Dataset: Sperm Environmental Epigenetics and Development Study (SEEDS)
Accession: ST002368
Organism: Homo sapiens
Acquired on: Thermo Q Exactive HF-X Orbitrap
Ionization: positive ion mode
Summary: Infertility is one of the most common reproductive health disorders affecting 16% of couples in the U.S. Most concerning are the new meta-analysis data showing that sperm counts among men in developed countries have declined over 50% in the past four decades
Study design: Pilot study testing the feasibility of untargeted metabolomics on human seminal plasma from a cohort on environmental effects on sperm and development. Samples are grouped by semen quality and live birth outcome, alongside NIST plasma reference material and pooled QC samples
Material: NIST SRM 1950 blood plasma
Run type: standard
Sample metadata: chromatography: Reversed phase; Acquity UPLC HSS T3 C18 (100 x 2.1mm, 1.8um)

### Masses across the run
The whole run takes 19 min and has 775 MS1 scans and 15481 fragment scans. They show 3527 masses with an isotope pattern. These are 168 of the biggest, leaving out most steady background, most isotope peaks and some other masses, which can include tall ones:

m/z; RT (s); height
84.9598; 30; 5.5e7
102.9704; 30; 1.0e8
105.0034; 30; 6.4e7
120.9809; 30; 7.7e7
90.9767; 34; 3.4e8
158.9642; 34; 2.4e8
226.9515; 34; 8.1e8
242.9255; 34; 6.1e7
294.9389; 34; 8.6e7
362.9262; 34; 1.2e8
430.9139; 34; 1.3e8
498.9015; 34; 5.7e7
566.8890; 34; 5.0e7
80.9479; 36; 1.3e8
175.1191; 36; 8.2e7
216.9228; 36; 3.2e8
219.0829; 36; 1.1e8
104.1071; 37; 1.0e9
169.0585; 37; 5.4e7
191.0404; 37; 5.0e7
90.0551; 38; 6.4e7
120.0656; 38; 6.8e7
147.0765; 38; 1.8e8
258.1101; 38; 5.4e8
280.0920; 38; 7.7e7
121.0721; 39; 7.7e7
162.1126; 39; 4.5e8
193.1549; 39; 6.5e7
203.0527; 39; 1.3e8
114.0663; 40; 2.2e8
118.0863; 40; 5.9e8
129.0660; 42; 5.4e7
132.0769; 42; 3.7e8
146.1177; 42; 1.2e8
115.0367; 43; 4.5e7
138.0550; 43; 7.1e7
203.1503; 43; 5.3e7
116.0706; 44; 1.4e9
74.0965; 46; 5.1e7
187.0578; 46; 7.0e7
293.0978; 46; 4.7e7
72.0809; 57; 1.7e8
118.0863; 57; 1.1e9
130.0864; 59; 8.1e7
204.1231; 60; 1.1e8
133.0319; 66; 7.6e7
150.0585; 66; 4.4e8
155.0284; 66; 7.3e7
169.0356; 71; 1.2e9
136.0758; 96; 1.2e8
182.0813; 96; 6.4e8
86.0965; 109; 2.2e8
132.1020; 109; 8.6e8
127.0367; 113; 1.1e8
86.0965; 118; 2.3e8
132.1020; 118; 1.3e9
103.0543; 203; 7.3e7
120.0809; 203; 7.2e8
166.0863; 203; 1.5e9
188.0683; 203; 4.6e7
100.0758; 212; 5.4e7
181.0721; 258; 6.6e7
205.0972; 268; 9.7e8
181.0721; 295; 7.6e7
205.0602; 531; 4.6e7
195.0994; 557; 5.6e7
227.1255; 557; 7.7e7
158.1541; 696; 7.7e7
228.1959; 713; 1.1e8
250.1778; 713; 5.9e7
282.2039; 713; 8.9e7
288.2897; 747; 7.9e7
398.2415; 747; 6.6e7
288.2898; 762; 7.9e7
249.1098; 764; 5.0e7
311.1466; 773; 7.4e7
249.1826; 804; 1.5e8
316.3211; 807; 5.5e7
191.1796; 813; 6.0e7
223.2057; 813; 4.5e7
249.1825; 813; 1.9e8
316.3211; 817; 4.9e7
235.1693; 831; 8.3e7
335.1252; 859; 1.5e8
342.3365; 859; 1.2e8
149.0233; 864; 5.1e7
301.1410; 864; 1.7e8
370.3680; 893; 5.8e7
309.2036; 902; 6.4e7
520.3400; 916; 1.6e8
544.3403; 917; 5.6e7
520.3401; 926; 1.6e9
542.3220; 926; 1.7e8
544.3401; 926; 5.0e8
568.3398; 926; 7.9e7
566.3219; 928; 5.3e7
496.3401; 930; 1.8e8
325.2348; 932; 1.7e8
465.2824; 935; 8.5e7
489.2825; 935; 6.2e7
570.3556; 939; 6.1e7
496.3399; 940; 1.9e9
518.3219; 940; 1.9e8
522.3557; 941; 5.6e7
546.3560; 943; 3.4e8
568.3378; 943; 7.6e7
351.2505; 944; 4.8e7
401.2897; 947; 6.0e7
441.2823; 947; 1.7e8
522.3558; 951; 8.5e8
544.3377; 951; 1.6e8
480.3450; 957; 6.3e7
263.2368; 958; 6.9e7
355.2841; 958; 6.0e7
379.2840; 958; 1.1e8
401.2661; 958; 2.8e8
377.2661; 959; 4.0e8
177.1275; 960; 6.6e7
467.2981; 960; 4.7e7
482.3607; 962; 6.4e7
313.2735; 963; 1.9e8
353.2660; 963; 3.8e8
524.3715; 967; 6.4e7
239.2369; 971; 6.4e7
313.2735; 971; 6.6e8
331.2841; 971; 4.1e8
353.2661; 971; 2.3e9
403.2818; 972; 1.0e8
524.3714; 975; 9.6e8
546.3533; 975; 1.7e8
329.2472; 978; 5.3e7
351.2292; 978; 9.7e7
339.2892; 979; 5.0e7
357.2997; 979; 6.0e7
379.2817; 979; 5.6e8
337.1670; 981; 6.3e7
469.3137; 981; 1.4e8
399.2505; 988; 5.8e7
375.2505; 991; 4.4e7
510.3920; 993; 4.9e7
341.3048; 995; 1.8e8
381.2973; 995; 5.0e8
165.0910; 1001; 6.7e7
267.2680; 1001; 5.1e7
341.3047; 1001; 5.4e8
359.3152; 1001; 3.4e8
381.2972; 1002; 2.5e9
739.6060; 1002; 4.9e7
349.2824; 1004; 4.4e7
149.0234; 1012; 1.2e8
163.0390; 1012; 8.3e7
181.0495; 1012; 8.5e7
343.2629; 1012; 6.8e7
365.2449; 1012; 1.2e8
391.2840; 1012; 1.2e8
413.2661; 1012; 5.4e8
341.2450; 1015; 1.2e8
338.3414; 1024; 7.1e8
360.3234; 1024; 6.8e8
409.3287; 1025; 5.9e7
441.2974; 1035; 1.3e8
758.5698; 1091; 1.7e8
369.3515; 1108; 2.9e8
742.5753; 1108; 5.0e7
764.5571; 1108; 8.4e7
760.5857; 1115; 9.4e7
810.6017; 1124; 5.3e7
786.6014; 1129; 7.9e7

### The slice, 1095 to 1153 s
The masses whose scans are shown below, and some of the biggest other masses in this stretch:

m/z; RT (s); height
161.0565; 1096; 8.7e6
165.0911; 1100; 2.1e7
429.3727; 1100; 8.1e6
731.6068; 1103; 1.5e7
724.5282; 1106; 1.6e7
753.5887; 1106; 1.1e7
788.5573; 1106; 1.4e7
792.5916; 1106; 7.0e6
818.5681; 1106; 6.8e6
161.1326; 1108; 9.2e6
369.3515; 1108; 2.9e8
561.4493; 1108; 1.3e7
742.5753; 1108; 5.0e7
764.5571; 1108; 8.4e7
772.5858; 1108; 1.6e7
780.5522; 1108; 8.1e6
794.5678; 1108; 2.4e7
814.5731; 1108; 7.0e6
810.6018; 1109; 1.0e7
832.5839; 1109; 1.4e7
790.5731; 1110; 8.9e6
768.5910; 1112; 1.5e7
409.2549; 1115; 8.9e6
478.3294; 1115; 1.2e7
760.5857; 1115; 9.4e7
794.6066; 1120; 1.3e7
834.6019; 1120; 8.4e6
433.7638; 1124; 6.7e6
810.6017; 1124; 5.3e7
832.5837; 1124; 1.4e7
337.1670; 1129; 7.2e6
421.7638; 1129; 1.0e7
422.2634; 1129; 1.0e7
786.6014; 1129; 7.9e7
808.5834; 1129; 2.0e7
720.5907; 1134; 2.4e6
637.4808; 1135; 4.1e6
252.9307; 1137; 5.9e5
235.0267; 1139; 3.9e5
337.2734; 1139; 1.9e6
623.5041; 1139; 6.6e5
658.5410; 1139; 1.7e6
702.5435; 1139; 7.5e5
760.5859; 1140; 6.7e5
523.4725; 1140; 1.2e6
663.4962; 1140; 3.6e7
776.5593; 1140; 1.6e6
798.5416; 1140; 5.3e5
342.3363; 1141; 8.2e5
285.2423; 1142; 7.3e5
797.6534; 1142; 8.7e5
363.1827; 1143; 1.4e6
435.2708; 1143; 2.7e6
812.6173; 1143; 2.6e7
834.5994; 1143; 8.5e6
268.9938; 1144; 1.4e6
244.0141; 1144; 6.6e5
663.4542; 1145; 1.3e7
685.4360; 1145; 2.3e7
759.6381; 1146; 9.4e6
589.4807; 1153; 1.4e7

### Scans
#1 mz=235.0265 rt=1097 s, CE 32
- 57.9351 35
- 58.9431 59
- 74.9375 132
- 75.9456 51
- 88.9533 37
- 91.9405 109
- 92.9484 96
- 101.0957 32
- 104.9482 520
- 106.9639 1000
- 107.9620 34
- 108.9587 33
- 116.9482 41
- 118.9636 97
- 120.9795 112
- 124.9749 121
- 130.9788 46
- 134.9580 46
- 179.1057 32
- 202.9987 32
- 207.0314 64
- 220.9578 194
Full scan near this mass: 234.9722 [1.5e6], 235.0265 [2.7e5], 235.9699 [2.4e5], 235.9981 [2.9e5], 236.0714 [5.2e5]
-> Likely inorganic or metal-containing ion. Confidence 0.80. The spectrum may be mixed.

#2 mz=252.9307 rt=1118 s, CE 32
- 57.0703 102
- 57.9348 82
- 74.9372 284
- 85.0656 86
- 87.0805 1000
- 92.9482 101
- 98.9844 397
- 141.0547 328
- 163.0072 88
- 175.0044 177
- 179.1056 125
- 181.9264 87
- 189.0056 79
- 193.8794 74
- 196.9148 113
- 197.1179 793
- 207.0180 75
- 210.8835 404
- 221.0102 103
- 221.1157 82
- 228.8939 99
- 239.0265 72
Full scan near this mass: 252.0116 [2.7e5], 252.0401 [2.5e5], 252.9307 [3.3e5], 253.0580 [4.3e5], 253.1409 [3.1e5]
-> Losses from the precursor: C3H6 to 210.8835. Formula: undetermined. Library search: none. The spectrum may be mixed.

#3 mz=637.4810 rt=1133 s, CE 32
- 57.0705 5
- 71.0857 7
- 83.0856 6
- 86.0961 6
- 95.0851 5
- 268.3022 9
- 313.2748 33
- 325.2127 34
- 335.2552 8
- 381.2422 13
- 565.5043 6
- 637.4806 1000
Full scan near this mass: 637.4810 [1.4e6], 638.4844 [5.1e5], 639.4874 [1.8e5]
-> Small ions: 95.0851 C7H11+, 86.0961 C5H12N+, 83.0856 C6H11+, 71.0857 C5H11+, 57.0705 C4H9+. Often a marker: 86.0961 (leucine or isoleucine immonium); isomers are possible. Formula: undetermined. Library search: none.

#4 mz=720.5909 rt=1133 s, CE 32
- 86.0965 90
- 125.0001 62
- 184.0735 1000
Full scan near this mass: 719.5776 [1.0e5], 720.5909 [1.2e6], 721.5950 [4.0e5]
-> [M+H]+ of PC O-32:0, C40H82NO7P (rule-based lipid annotation).
Assigned peaks:
  184.0735 C5H15NO4P+
  125.0001 C2H6O4P+
  86.0965 C5H12N+

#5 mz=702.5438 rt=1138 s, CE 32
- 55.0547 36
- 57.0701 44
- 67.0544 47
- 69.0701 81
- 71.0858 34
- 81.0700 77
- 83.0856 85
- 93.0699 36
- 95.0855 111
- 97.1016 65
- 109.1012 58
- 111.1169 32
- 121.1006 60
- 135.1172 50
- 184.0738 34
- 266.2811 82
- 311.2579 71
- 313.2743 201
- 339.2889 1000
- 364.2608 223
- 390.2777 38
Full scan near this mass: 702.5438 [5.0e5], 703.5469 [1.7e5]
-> The ion is C39H77NO7P+. Confidence 1.00. Class: Glycerophospholipids.
Assigned peaks:
  364.2608 C18H39NO4P+
  339.2889 C21H39O3+
  313.2743 C19H37O3+
  311.2579 C19H35O3+
  135.1172 C10H15+
  121.1006 C9H13+
  109.1012 C8H13+
  97.1016 C7H13+
  95.0855 C7H11+
  83.0856 C6H11+
  81.0700 C6H9+
  69.0701 C5H9+
  67.0544 C5H7+
  57.0701 C4H9+

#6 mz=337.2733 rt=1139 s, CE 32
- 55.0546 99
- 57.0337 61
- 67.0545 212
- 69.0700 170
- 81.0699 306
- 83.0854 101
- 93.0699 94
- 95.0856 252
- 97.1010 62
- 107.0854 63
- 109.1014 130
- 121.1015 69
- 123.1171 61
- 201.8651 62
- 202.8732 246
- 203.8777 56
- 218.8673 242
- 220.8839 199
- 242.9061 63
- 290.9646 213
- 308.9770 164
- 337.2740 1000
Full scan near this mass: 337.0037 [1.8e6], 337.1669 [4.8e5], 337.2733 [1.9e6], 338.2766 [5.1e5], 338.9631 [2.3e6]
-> The ion is C21H37O3+. May be an in-source fragment. Confidence 0.98.
Assigned peaks:
  337.2740 C21H37O3+ (precursor)
  123.1171 C9H15+
  121.1015 C9H13+
  109.1014 C8H13+
  107.0854 C8H11+
  97.1010 C7H13+
  95.0856 C7H11+
  93.0699 C7H9+
  83.0854 C6H11+
  81.0699 C6H9+
  69.0700 C5H9+
  67.0545 C5H7+
  57.0337 C3H5O+
  55.0546 C4H7+

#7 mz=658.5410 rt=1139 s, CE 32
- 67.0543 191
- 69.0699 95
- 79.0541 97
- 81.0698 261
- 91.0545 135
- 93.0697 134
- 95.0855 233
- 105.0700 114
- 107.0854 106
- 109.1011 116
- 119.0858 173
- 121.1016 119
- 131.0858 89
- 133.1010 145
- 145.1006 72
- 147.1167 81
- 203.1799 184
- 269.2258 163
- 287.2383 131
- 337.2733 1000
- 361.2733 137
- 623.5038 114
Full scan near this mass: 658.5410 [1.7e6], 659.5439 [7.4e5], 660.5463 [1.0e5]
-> The fragments point to diacylglycerol: DG 18:2_20:4, C41H68O5, [M+NH4]+. Double-bond positions are not determined.
Assigned peaks:
  623.5038 C41H67O4+
  361.2733 C23H37O3+
  337.2733 C21H37O3+
  287.2383 C20H31O+
  269.2258 C20H29+
  203.1799 C15H23+
  147.1167 C11H15+
  145.1006 C11H13+
  133.1010 C10H13+
  131.0858 C10H11+
  121.1016 C9H13+
  119.0858 C9H11+
  109.1011 C8H13+
  107.0854 C8H11+
  105.0700 C8H9+
  95.0855 C7H11+
  93.0697 C7H9+
  91.0545 C7H7+
  81.0698 C6H9+
  79.0541 C6H7+
  69.0699 C5H9+
  67.0543 C5H7+

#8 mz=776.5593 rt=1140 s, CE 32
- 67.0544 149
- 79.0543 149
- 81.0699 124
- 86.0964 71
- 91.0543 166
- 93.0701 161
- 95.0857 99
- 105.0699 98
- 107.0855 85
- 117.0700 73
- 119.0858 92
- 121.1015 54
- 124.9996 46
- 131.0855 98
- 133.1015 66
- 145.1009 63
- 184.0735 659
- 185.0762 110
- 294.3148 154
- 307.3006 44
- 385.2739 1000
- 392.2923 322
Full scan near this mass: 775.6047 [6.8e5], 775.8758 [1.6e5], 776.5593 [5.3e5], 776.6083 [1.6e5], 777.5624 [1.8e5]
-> The ion is C45H79NO7P+. Confidence 1.00. Class: Glycerophospholipids.
Assigned peaks:
  392.2923 C20H43NO4P+
  385.2739 C25H37O3+
  307.3006 C21H39O+
  294.3148 C20H40N+
  184.0735 C5H15NO4P+
  145.1009 C11H13+
  133.1015 C10H13+
  131.0855 C10H11+
  124.9996 C2H6O4P+
  121.1015 C9H13+
  119.0858 C9H11+
  117.0700 C9H9+
  107.0855 C8H11+
  105.0699 C8H9+
  95.0857 C7H11+
  93.0701 C7H9+
  91.0543 C7H7+
  86.0964 C5H12N+
  81.0699 C6H9+
  79.0543 C6H7+
  67.0544 C5H7+

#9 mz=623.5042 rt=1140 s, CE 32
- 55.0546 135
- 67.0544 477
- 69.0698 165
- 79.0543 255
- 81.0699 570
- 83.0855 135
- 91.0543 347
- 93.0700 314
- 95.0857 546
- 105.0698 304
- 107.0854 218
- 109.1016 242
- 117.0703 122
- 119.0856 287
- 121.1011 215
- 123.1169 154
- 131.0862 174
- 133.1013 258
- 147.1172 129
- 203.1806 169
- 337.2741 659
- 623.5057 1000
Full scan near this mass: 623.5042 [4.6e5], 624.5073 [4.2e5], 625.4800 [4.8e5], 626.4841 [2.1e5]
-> Appears at about the same time as scan 7, and the two masses fit one molecule, C41H68O5, as [M+NH4]+ there and [M+H-H2O]+ here. The ion is then C41H67O4+.
Assigned peaks:
  623.5057 C41H67O4+ (precursor)
  337.2741 C21H37O3+
  203.1806 C15H23+
  147.1172 C11H15+
  133.1013 C10H13+
  131.0862 C10H11+
  123.1169 C9H15+
  121.1011 C9H13+
  119.0856 C9H11+
  117.0703 C9H9+
  109.1016 C8H13+
  107.0854 C8H11+
  105.0698 C8H9+
  95.0857 C7H11+
  93.0700 C7H9+
  91.0543 C7H7+
  83.0855 C6H11+
  81.0699 C6H9+
  79.0543 C6H7+
  69.0698 C5H9+
  67.0544 C5H7+
  55.0546 C4H7+

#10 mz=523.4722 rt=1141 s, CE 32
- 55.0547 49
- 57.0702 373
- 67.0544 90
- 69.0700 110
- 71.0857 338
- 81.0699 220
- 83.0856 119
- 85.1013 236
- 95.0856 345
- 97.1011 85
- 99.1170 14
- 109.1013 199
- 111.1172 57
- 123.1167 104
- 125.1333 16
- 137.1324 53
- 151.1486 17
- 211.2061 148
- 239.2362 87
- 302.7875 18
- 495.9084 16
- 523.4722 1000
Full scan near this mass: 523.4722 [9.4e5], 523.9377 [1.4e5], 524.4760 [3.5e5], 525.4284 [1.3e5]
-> The ion is C33H63O4+. Confidence 1.00. Class: Glycerolipids.
Assigned peaks:
  523.4722 C33H63O4+ (precursor)
  239.2362 C16H31O+
  211.2061 C14H27O+
  151.1486 C11H19+
  137.1324 C10H17+
  125.1333 C9H17+
  123.1167 C9H15+
  111.1172 C8H15+
  109.1013 C8H13+
  97.1011 C7H13+
  95.0856 C7H11+
  85.1013 C6H13+
  83.0856 C6H11+
  81.0699 C6H9+
  71.0857 C5H11+
  69.0700 C5H9+
  67.0544 C5H7+
  57.0702 C4H9+
  55.0547 C4H7+

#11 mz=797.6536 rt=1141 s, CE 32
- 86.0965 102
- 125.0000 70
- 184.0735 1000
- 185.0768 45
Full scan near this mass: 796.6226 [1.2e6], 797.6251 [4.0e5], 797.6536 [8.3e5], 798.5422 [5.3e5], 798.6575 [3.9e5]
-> The ion is C46H90N2O6P+. Confidence 0.98. Class: Sphingolipids.
Assigned peaks:
  184.0735 C5H15NO4P+
  125.0000 C2H6O4P+
  86.0965 C5H12N+

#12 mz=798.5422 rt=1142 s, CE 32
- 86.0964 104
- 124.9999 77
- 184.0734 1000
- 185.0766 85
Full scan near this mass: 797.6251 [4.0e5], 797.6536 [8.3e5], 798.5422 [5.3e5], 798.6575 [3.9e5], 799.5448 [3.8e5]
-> Likely the lipid PC 34:1 (C42H82NO8P, [M+K]+). Another ion of the same compound would help confirm this. Confidence 0.72. The spectrum may be mixed.
Assigned peaks:
  86.0964 C5H12N+

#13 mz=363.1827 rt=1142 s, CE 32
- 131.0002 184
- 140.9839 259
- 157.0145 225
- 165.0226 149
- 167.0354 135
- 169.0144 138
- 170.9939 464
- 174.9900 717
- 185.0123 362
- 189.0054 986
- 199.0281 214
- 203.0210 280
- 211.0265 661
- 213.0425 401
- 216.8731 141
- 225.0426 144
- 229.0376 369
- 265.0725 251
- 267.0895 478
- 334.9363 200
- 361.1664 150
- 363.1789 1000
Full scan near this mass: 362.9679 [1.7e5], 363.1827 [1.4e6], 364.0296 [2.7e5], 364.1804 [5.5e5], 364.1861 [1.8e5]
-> Likely metal adduct ion. Confidence 0.92.

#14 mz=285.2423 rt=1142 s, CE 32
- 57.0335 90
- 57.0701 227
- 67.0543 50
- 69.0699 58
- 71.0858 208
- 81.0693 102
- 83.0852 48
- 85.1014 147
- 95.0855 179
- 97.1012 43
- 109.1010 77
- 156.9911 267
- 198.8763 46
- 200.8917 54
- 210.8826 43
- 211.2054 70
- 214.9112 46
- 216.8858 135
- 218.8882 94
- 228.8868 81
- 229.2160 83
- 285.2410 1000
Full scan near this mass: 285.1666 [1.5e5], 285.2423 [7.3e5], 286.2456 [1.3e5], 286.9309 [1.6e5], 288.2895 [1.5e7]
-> The ion is C17H33O3+. Confidence 0.99.
Assigned peaks:
  285.2410 C17H33O3+ (precursor)
  229.2160 C14H29O2+
  211.2054 C14H27O+
  109.1010 C8H13+
  97.1012 C7H13+
  95.0855 C7H11+
  85.1014 C6H13+
  83.0852 C6H11+
  81.0693 C6H9+
  71.0858 C5H11+
  69.0699 C5H9+
  67.0543 C5H7+
  57.0701 C4H9+
  57.0335 C3H5O+

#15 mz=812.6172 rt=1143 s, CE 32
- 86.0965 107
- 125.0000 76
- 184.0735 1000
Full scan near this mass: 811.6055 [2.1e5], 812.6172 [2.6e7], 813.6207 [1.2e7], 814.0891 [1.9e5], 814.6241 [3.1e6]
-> [M+H]+ of PC 38:3, C46H86NO8P. Confidence 0.98.
Assigned peaks:
  184.0735 C5H15NO4P+
  125.0000 C2H6O4P+
  86.0965 C5H12N+

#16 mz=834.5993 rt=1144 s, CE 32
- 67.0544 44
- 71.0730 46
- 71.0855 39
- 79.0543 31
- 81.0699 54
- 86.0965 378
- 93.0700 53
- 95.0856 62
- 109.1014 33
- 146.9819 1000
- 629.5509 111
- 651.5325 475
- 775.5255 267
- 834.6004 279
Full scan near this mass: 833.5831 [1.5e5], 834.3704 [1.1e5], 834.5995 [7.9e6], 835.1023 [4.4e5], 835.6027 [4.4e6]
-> Appears at about the same time as scan 15, and the two masses fit one molecule, C46H86NO8P, as [M+H]+ there and [M+Na]+ here. So this ion is probably C46H86NNaO8P+.
Assigned peaks:
  834.6004 C46H86NNaO8P+ (precursor)
  775.5255 C43H77NaO8P+
  629.5509 C41H73O4+
  146.9819 C2H5NaO4P+
  95.0856 C7H11+
  93.0700 C7H9+
  86.0965 C5H12N+
  81.0699 C6H9+
  67.0544 C5H7+

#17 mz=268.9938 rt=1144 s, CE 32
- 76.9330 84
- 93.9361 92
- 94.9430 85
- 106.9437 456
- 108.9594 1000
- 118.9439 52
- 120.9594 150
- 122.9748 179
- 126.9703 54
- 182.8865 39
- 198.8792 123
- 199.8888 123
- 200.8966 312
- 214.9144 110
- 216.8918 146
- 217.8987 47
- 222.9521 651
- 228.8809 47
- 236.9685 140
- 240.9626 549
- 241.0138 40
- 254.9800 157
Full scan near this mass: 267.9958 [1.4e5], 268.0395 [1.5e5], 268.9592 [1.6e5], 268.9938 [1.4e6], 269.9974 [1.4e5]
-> Likely inorganic or metal-containing ion. Confidence 0.80.

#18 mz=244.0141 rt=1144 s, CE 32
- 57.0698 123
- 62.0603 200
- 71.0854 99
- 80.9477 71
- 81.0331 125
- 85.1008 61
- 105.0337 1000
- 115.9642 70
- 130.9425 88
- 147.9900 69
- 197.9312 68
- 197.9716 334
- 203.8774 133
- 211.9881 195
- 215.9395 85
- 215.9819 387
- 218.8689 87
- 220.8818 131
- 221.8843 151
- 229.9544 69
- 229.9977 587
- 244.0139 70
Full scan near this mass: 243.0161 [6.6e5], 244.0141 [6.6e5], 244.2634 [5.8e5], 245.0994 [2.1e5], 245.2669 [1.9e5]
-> Losses from the precursor: C2H4 to 215.9819, CH4O to 211.9881, C2H6O to 197.9716. Small ions: 62.0603 C2H8NO+. Formula: undetermined. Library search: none.

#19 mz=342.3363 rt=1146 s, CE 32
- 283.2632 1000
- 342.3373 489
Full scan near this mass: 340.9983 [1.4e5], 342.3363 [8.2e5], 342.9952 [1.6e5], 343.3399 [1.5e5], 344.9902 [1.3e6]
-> C21H44NO2+; most likely C21H44NO2 as [M]+. No structure assigned. Confidence 0.95. Class: Organonitrogen compounds.
Candidates for C21H44NO2 [M]+, with the chance of each:
  hexadecanoylcholine, CCCCCCCCCCCCCCCC(=O)OCC[N+](C)(C)C (54%)
  not listed (46%)
Assigned peaks:
  342.3373 C21H44NO2+ (precursor)
  283.2632 C18H35O2+

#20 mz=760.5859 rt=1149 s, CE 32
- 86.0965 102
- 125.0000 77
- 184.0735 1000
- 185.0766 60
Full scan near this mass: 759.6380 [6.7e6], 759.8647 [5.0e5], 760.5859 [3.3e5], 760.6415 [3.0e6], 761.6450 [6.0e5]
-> C42H82NO8P, seen as [M+H]+: PC 34:1. Belongs to phosphatidylcholine.
Assigned peaks:
  184.0735 C5H15NO4P+
  125.0000 C2H6O4P+
  86.0965 C5H12N+

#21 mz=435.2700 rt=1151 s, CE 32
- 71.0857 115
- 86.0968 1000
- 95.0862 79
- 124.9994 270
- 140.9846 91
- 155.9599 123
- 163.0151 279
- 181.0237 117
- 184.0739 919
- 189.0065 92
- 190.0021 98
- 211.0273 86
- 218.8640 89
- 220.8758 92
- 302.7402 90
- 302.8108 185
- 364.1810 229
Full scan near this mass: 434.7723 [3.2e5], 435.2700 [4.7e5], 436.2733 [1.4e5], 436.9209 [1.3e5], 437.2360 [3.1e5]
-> Small ions: 86.0968 C5H12N+, 71.0857 C5H11+. Formula: undetermined. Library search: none.

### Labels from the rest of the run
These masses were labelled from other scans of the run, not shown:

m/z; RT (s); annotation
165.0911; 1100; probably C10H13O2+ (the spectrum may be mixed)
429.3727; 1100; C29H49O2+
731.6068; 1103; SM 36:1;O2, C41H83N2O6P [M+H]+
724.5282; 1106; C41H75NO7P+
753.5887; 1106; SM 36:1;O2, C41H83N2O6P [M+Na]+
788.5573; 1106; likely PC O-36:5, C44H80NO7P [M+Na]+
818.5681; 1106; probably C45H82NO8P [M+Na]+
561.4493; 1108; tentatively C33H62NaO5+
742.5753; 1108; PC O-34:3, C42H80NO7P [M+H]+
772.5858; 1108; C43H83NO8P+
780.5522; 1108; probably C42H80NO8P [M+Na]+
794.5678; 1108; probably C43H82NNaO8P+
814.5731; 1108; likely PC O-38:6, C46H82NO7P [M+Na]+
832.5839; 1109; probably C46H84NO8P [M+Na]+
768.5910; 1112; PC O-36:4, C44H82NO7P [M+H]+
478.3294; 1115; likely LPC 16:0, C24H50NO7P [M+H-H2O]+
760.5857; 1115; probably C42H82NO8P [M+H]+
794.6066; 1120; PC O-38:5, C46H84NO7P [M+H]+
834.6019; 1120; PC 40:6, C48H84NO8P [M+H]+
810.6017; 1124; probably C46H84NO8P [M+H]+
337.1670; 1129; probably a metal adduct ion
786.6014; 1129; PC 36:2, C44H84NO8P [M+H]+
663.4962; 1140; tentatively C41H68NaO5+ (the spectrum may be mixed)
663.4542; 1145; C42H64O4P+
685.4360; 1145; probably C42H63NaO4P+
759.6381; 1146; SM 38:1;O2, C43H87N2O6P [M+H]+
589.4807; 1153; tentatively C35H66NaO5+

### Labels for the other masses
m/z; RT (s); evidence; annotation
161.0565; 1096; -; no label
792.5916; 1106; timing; probably [M+H]+ of the molecule that gives 814.5731 (likely PC O-38:6)
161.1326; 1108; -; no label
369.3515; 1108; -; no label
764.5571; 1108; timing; probably [M+Na]+ of the molecule that gives 742.5753 (PC O-34:3)
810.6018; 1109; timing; probably [M+H]+ of the molecule that gives 832.5839 (C46H84NO8P)
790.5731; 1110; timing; probably [M+Na]+ of the molecule that gives 768.5910 (PC O-36:4)
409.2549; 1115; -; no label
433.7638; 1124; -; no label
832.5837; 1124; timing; probably [M+Na]+ of the molecule that gives 810.6017 (C46H84NO8P)
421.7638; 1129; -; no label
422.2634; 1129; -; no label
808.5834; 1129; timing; probably [M+Na]+ of the molecule that gives 786.6014 (PC 36:2)
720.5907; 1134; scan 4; PC O-32:0, C40H82NO7P [M+H]+
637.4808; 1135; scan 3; no label
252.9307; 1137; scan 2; no label
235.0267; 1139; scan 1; probably an inorganic or metal-containing ion
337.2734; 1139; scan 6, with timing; C21H37O3+, probably an in-source fragment of the molecule that gives 658.5410 (DG 18:2_20:4)
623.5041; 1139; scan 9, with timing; probably [M+H-H2O]+ of the molecule that gives 658.5410 (DG 18:2_20:4)
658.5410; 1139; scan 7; DG 18:2_20:4, C41H68O5 [M+NH4]+
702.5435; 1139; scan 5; C39H77NO7P+
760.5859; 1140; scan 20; putatively PC 34:1, C42H82NO8P [M+H]+
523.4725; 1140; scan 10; C33H63O4+
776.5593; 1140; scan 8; C45H79NO7P+
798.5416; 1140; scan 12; likely PC 34:1, C42H82NO8P [M+K]+ (the spectrum may be mixed)
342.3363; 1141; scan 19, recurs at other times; probably C21H44NO2 [M]+ (perhaps background, or a peak's tail)
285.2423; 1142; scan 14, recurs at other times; C17H33O3+ (perhaps background, or a peak's tail)
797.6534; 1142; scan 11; C46H90N2O6P+
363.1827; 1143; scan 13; probably a metal adduct ion
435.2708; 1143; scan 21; no label
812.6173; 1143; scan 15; PC 38:3, C46H86NO8P [M+H]+
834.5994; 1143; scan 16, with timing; probably [M+Na]+ of the molecule that gives 812.6173 (PC 38:3)
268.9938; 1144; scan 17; probably an inorganic or metal-containing ion
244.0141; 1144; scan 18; no label

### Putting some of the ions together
- At 1108 s, 2 masses probably come from one molecule, PC O-34:3 (C42H80NO7P): 742.5753 [M+H]+ and 764.5571 [M+Na]+.
- At 1108 s, 2 masses probably come from one molecule, likely PC O-38:6 (C46H82NO7P): 814.5731 [M+Na]+ and 792.5916 [M+H]+.
- At 1109 s, 2 masses probably come from one molecule, C46H84NO8P: 832.5839 [M+Na]+ and 810.6018 [M+H]+.
- At 1112 s, 2 masses probably come from one molecule, PC O-36:4 (C44H82NO7P): 768.5910 [M+H]+ and 790.5731 [M+Na]+.
- At 1124 s, 2 masses probably come from one molecule, C46H84NO8P: 810.6017 [M+H]+ and 832.5837 [M+Na]+.
- At 1129 s, 2 masses probably come from one molecule, PC 36:2 (C44H84NO8P): 786.6014 [M+H]+ and 808.5834 [M+Na]+.
- At 1139 s, 3 masses probably come from one molecule, DG 18:2_20:4 (C41H68O5): 658.5410 [M+NH4]+, 623.5041 [M+H-H2O]+ and 337.2734 fragment.
- At 1143 s, 2 masses probably come from one molecule, PC 38:3 (C46H86NO8P): 812.6173 [M+H]+ and 834.5994 [M+Na]+.